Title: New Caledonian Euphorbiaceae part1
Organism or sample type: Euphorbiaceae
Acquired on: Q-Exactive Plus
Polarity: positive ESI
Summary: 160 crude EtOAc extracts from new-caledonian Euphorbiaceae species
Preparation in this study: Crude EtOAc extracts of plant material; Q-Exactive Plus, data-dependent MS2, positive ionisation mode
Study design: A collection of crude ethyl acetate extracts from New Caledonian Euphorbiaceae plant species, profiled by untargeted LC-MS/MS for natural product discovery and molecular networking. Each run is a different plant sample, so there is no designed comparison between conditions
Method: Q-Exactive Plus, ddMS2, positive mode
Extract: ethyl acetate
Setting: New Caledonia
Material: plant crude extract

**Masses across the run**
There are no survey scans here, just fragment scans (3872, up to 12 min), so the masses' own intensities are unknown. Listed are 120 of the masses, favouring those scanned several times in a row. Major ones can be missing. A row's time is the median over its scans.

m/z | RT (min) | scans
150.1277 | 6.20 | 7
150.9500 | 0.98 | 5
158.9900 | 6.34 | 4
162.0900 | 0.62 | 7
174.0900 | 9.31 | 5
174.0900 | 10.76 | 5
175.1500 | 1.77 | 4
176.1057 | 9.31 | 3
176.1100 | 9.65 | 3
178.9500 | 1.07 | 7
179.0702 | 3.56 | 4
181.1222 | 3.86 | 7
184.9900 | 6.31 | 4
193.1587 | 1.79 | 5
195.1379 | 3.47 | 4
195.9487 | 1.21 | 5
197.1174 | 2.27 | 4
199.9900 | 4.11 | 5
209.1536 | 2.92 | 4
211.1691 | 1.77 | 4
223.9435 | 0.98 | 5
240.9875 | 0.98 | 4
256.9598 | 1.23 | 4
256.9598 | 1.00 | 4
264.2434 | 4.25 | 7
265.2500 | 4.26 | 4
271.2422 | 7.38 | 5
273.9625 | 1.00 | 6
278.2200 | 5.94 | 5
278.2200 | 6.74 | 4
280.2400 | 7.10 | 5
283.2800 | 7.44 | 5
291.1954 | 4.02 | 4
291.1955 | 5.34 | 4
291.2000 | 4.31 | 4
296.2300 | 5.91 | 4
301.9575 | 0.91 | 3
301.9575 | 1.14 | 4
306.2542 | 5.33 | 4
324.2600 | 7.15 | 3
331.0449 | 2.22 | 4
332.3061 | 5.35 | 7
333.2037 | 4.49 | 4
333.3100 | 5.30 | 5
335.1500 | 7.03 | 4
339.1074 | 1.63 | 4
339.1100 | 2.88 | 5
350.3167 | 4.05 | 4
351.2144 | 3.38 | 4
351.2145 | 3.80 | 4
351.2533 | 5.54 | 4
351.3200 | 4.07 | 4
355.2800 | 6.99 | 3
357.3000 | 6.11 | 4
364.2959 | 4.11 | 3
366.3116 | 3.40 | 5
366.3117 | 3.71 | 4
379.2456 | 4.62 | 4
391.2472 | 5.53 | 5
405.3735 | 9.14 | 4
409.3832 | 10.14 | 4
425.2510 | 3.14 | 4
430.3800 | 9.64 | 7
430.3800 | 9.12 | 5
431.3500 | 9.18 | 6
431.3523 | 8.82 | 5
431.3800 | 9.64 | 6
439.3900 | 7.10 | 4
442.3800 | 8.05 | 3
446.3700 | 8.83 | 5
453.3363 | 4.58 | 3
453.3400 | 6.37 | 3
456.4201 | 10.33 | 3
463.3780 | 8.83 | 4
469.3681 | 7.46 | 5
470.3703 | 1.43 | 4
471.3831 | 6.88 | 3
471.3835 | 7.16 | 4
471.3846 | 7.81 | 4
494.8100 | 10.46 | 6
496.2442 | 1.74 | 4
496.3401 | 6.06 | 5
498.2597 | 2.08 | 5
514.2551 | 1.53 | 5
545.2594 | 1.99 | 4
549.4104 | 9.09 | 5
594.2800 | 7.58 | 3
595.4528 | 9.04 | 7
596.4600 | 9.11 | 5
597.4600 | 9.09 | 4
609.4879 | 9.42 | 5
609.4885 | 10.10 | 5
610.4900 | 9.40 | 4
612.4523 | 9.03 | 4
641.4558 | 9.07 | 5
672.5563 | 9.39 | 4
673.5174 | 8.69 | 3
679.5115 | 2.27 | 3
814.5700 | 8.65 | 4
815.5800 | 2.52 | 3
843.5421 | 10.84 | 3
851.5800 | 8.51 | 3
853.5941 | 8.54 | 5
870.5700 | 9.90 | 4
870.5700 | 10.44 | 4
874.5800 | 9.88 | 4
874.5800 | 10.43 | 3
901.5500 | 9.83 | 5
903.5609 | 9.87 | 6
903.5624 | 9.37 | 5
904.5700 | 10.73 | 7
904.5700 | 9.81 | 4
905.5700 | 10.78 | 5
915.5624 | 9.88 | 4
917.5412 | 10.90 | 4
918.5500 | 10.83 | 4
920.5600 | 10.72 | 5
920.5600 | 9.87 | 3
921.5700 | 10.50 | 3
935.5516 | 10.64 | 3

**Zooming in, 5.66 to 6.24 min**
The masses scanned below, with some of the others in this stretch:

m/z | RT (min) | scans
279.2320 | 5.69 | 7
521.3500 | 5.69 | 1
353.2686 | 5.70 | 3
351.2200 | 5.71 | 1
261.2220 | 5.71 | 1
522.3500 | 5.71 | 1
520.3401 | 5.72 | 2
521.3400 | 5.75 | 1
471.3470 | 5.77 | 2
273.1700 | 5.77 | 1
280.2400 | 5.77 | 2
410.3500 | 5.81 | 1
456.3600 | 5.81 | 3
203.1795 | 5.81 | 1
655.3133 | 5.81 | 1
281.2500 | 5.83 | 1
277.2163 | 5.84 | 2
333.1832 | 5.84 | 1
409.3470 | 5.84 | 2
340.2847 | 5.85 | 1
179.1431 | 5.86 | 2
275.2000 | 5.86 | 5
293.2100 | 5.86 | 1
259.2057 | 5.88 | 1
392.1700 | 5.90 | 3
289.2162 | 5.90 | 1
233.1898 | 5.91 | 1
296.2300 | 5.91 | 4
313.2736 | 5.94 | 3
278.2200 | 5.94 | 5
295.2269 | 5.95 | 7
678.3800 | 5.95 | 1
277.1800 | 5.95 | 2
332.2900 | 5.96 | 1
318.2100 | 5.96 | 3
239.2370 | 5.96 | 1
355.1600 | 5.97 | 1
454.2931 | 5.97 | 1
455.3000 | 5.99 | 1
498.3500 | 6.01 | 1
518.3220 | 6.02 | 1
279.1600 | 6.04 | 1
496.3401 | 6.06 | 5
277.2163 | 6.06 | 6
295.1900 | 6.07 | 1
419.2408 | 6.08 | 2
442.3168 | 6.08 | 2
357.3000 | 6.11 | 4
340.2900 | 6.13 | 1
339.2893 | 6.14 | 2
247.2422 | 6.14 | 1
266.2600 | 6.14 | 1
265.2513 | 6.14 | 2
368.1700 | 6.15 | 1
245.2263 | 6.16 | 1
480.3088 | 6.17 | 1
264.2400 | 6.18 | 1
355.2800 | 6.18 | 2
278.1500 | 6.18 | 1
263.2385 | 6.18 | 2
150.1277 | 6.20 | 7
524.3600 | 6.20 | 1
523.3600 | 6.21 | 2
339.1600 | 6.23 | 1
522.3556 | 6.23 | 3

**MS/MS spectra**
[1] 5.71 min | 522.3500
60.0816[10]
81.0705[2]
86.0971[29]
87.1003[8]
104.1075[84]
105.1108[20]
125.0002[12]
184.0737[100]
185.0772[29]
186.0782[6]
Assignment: By mass alone: 104.1075 C5H14NO+, 86.0971 C5H12N+. Possible markers: 104.1075 (choline).

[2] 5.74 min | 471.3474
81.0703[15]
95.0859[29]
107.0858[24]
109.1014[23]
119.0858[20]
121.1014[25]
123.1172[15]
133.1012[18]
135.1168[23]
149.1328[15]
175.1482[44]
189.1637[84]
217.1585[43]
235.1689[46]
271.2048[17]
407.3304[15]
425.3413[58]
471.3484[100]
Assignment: [M+H]+ of C30H46O4. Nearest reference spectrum enoxolone, CC1(C(=O)O)CCC2(C)CCC3(C)C(=CC(=O)C4C5(C)CCC(O)C(C)(C)C5CCC43C)C2C1; the fit is partial, so an isomer is as likely. The isomer CC1(C(=O)O)CCC2(C)CCC3(C)C(=C2C1)CC(=O)C1C2(C)CCC(O)C(C)(C)C2CCC13C fits about as well.

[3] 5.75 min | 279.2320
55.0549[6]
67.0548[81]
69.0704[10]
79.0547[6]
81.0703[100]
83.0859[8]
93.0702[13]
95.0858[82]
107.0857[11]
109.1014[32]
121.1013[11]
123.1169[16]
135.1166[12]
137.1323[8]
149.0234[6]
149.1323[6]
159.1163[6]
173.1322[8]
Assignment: C18H32O3, seen as [M+H-H2O]+: FA 18:2;O.

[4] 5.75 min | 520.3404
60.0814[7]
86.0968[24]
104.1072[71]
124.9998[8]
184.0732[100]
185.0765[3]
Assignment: LPC 18:2, C26H50NO7P, [M+H]+; lysophosphatidylcholine by its class-specific fragments.

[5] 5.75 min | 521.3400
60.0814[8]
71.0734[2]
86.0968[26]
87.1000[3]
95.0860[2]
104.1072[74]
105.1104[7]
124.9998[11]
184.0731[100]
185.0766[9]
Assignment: By mass alone: 104.1072 C5H14NO+, 86.0968 C5H12N+, 60.0814 C3H10N+. Possible markers: 104.1072 (choline).

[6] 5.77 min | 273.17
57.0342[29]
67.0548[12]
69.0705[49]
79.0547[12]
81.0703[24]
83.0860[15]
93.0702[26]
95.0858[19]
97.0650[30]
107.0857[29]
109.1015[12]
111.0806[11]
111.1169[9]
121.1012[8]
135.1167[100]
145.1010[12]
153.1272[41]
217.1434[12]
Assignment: By mass alone: 153.1272 C10H17O+, 107.0857 C8H11+, 97.0650 C6H9O+, 69.0705 C5H9+, 57.0342 C3H5O+.

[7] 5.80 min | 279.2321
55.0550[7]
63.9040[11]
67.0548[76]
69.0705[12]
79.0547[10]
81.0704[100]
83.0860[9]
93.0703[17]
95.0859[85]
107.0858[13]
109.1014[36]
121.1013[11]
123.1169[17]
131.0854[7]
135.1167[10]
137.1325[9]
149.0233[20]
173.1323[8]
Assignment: FA 18:2;O, C18H32O3, [M+H-H2O]+ (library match).

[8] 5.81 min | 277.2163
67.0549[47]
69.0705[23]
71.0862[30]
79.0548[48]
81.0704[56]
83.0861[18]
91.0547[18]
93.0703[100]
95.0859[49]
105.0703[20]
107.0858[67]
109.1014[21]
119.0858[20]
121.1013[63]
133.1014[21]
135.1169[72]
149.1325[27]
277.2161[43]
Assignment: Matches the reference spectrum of FA 18:4: C18H28O2, ion [M+H]+.

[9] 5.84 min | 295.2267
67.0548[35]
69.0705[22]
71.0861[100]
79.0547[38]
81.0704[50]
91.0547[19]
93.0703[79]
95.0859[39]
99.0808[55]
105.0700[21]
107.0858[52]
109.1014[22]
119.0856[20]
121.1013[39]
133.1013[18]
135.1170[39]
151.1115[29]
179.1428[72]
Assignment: Lipid FA 18:3;O (C18H30O3, [M+H]+), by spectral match.

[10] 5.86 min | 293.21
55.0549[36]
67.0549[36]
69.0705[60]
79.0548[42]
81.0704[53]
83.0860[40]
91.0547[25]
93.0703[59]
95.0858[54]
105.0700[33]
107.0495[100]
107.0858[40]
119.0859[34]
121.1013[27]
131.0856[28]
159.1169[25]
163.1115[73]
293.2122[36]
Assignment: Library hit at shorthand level: FA 18:3;O2 | C18H30O4 | [M+H-H2O]+.

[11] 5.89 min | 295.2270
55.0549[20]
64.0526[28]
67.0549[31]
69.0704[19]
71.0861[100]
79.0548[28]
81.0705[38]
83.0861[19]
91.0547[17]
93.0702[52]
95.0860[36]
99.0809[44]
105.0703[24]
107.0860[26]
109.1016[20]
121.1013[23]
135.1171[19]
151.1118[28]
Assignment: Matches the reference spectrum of FA 18:3;O: C18H30O3, ion [M+H]+.

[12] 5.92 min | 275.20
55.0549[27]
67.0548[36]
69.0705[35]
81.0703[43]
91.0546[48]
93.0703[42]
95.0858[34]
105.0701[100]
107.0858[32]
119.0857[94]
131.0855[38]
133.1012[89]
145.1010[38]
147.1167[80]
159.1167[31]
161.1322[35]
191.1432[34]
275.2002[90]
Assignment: Lipid FA 18:4;O (C18H28O3, [M+H-H2O]+), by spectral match.

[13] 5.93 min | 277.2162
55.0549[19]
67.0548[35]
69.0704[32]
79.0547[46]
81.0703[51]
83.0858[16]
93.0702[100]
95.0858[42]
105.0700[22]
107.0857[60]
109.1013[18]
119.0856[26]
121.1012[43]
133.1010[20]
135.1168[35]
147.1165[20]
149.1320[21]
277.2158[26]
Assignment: C18H28O2, seen as [M+H]+: FA 18:4. The chain is known only by its carbons and double bonds.

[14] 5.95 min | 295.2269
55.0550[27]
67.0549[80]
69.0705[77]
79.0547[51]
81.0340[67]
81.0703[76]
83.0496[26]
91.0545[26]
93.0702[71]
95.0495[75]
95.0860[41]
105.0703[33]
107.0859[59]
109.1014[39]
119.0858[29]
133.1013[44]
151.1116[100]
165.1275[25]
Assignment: FA 18:3;O, C18H30O3, [M+H]+ (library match).

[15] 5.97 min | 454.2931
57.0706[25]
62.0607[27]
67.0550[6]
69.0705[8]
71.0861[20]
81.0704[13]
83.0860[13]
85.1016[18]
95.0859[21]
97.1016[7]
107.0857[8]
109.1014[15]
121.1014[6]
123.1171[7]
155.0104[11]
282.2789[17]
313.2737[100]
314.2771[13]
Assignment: lysophosphatidylethanolamine; LPE 16:0; C21H44NO7P; [M+H]+.

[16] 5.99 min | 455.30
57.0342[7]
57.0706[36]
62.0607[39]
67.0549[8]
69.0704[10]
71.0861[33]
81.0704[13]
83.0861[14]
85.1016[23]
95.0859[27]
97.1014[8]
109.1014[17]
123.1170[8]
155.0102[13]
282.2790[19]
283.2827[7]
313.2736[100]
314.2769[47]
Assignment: By mass alone: 109.1014 C8H13+, 95.0859 C7H11+, 85.1016 C6H13+, 71.0861 C5H11+, 62.0607 C2H8NO+.

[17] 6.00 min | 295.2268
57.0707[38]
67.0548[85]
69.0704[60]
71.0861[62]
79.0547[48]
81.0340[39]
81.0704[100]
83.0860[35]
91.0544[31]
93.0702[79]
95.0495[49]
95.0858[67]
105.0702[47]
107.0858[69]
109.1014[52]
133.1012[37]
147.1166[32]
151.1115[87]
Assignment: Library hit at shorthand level: FA 18:3;O | C18H30O3 | [M+H]+.

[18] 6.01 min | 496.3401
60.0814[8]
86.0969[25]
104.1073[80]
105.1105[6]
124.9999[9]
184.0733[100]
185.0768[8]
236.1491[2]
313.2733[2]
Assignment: Fragments are those of a lysophosphatidylcholine. Mass fits LPC 16:0, C24H50NO7P, as [M+H]+. The spectrum gives chain length, not branching or attachment site.

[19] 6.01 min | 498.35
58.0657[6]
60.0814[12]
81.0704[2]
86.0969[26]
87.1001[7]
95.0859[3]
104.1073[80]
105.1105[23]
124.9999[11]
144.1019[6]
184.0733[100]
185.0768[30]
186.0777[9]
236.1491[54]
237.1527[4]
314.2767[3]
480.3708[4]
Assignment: By mass alone: 144.1019 C7H14NO2+, 104.1073 C5H14NO+, 86.0969 C5H12N+, 60.0814 C3H10N+, 58.0657 C3H8N+. Possible markers: 104.1073 (choline).

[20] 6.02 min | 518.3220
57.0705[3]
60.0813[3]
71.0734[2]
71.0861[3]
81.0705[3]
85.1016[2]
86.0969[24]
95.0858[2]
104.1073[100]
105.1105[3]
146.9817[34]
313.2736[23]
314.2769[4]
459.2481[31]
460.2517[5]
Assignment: Elutes with scan 18, and the two masses fit one molecule, C24H50NO7P, as [M+H]+ there and [M+Na]+ here. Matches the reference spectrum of LPC 16:0: C24H50NO7P, ion [M+Na]+.

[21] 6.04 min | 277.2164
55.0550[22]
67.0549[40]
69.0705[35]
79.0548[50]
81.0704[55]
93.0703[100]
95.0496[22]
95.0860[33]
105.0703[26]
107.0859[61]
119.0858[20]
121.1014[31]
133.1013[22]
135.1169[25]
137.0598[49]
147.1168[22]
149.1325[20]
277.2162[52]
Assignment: [M+H]+ of FA 18:4, C18H28O2; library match, given at the level the spectrum supports.

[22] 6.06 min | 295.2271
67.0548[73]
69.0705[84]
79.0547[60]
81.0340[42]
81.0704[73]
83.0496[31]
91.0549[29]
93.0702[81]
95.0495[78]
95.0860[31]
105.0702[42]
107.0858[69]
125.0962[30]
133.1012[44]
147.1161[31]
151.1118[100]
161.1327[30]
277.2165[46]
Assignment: Lipid FA 18:3;O (C18H30O3, [M+H]+), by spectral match.

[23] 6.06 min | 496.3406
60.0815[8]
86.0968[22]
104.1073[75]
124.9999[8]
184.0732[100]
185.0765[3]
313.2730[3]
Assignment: Lipid: LPC 16:0 (C24H50NO7P, [M+H]+).

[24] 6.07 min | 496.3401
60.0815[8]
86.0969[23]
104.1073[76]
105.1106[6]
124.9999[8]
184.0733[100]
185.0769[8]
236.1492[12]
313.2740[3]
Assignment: [M+H]+ of LPC 16:0, C24H50NO7P (rule-based lipid annotation). The spectrum gives chain length, not branching or attachment site.

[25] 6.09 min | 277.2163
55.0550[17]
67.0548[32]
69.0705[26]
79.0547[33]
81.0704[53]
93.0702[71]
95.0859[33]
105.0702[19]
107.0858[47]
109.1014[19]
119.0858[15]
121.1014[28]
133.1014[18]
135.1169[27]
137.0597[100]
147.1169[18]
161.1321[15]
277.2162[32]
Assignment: Formula C18H28O2 ([M+H]+), rings plus double bonds: 5. No structure assigned.

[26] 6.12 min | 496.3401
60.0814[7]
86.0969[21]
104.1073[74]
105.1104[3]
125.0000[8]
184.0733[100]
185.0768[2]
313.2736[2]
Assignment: lysophosphatidylcholine; LPC 16:0; C24H50NO7P; [M+H]+.

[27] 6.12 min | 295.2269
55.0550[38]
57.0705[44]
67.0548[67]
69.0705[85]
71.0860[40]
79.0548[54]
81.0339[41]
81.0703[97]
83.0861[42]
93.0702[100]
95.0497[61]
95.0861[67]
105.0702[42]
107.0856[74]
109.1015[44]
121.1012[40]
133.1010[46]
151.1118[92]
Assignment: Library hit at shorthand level: FA 18:3;O | C18H30O3 | [M+H]+.

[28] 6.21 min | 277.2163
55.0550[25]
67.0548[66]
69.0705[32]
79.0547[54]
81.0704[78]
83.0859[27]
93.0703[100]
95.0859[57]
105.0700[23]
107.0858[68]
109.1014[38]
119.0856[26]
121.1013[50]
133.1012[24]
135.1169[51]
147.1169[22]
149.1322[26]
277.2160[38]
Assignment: [M+H]+ of FA 18:4, C18H28O2; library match, given at the level the spectrum supports. Double-bond position and branching are not determined.

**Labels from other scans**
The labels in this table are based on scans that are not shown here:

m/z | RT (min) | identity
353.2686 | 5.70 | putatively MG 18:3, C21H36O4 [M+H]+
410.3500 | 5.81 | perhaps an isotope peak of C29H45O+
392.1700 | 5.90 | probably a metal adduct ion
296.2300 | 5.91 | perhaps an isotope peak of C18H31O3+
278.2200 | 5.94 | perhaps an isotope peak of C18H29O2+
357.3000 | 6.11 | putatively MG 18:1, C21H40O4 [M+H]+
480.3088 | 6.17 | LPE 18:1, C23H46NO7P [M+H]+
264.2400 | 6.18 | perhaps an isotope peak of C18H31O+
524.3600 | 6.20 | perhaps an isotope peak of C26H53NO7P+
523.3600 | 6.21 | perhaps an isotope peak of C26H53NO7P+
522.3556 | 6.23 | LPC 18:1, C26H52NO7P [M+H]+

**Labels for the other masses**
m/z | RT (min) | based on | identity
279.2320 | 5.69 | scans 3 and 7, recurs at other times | putatively FA 18:2;O, C18H32O3 [M+H-H2O]+ (perhaps background, or a peak's tail)
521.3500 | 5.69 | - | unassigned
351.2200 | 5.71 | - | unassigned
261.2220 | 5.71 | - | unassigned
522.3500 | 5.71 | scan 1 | unassigned
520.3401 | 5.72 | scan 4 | LPC 18:2, C26H50NO7P [M+H]+
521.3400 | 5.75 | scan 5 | unassigned
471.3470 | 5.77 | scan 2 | tentatively enoxolone or an isomer, C30H46O4 [M+H]+
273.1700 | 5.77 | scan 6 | unassigned
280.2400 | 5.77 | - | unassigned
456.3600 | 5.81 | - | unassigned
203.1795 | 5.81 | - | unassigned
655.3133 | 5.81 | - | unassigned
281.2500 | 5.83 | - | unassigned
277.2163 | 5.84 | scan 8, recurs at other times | putatively FA 18:4, C18H28O2 [M+H]+ (perhaps background, or a peak's tail)
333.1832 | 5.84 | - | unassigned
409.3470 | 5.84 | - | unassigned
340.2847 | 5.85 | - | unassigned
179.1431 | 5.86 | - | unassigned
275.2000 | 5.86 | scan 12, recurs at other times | putatively FA 18:4;O, C18H28O3 [M+H-H2O]+ (perhaps background, or a peak's tail)
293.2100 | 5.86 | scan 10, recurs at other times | putatively FA 18:3;O2, C18H30O4 [M+H-H2O]+ (perhaps background, or a peak's tail)
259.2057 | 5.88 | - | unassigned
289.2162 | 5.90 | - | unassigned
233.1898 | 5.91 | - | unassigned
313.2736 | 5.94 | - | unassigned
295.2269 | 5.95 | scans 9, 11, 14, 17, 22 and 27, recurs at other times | putatively FA 18:3;O, C18H30O3 [M+H]+ (perhaps background, or a peak's tail)
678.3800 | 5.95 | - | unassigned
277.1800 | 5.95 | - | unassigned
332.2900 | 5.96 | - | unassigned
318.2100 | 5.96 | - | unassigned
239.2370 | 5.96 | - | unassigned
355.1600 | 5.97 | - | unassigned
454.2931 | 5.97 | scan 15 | LPE 16:0, C21H44NO7P [M+H]+
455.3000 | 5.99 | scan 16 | unassigned
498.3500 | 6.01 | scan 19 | unassigned
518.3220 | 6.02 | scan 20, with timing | probably [M+Na]+ of the molecule that gives 496.3401 (LPC 16:0)
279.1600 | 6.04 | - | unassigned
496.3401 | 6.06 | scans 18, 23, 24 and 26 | LPC 16:0, C24H50NO7P [M+H]+
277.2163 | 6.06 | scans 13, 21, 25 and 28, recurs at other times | putatively FA 18:4, C18H28O2 [M+H]+ (perhaps background, or a peak's tail)
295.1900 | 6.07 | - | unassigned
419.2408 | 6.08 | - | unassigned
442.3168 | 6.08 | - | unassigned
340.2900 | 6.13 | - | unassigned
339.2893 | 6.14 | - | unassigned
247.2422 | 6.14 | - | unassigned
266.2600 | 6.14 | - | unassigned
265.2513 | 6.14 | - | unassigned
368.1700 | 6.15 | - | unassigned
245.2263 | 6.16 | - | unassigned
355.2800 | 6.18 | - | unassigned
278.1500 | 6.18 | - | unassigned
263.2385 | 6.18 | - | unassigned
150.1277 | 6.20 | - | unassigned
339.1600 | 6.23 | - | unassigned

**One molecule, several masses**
- At 6.06 min, 2 masses probably come from one molecule, LPC 16:0 (C24H50NO7P): 496.3401 [M+H]+ and 518.3220 [M+Na]+.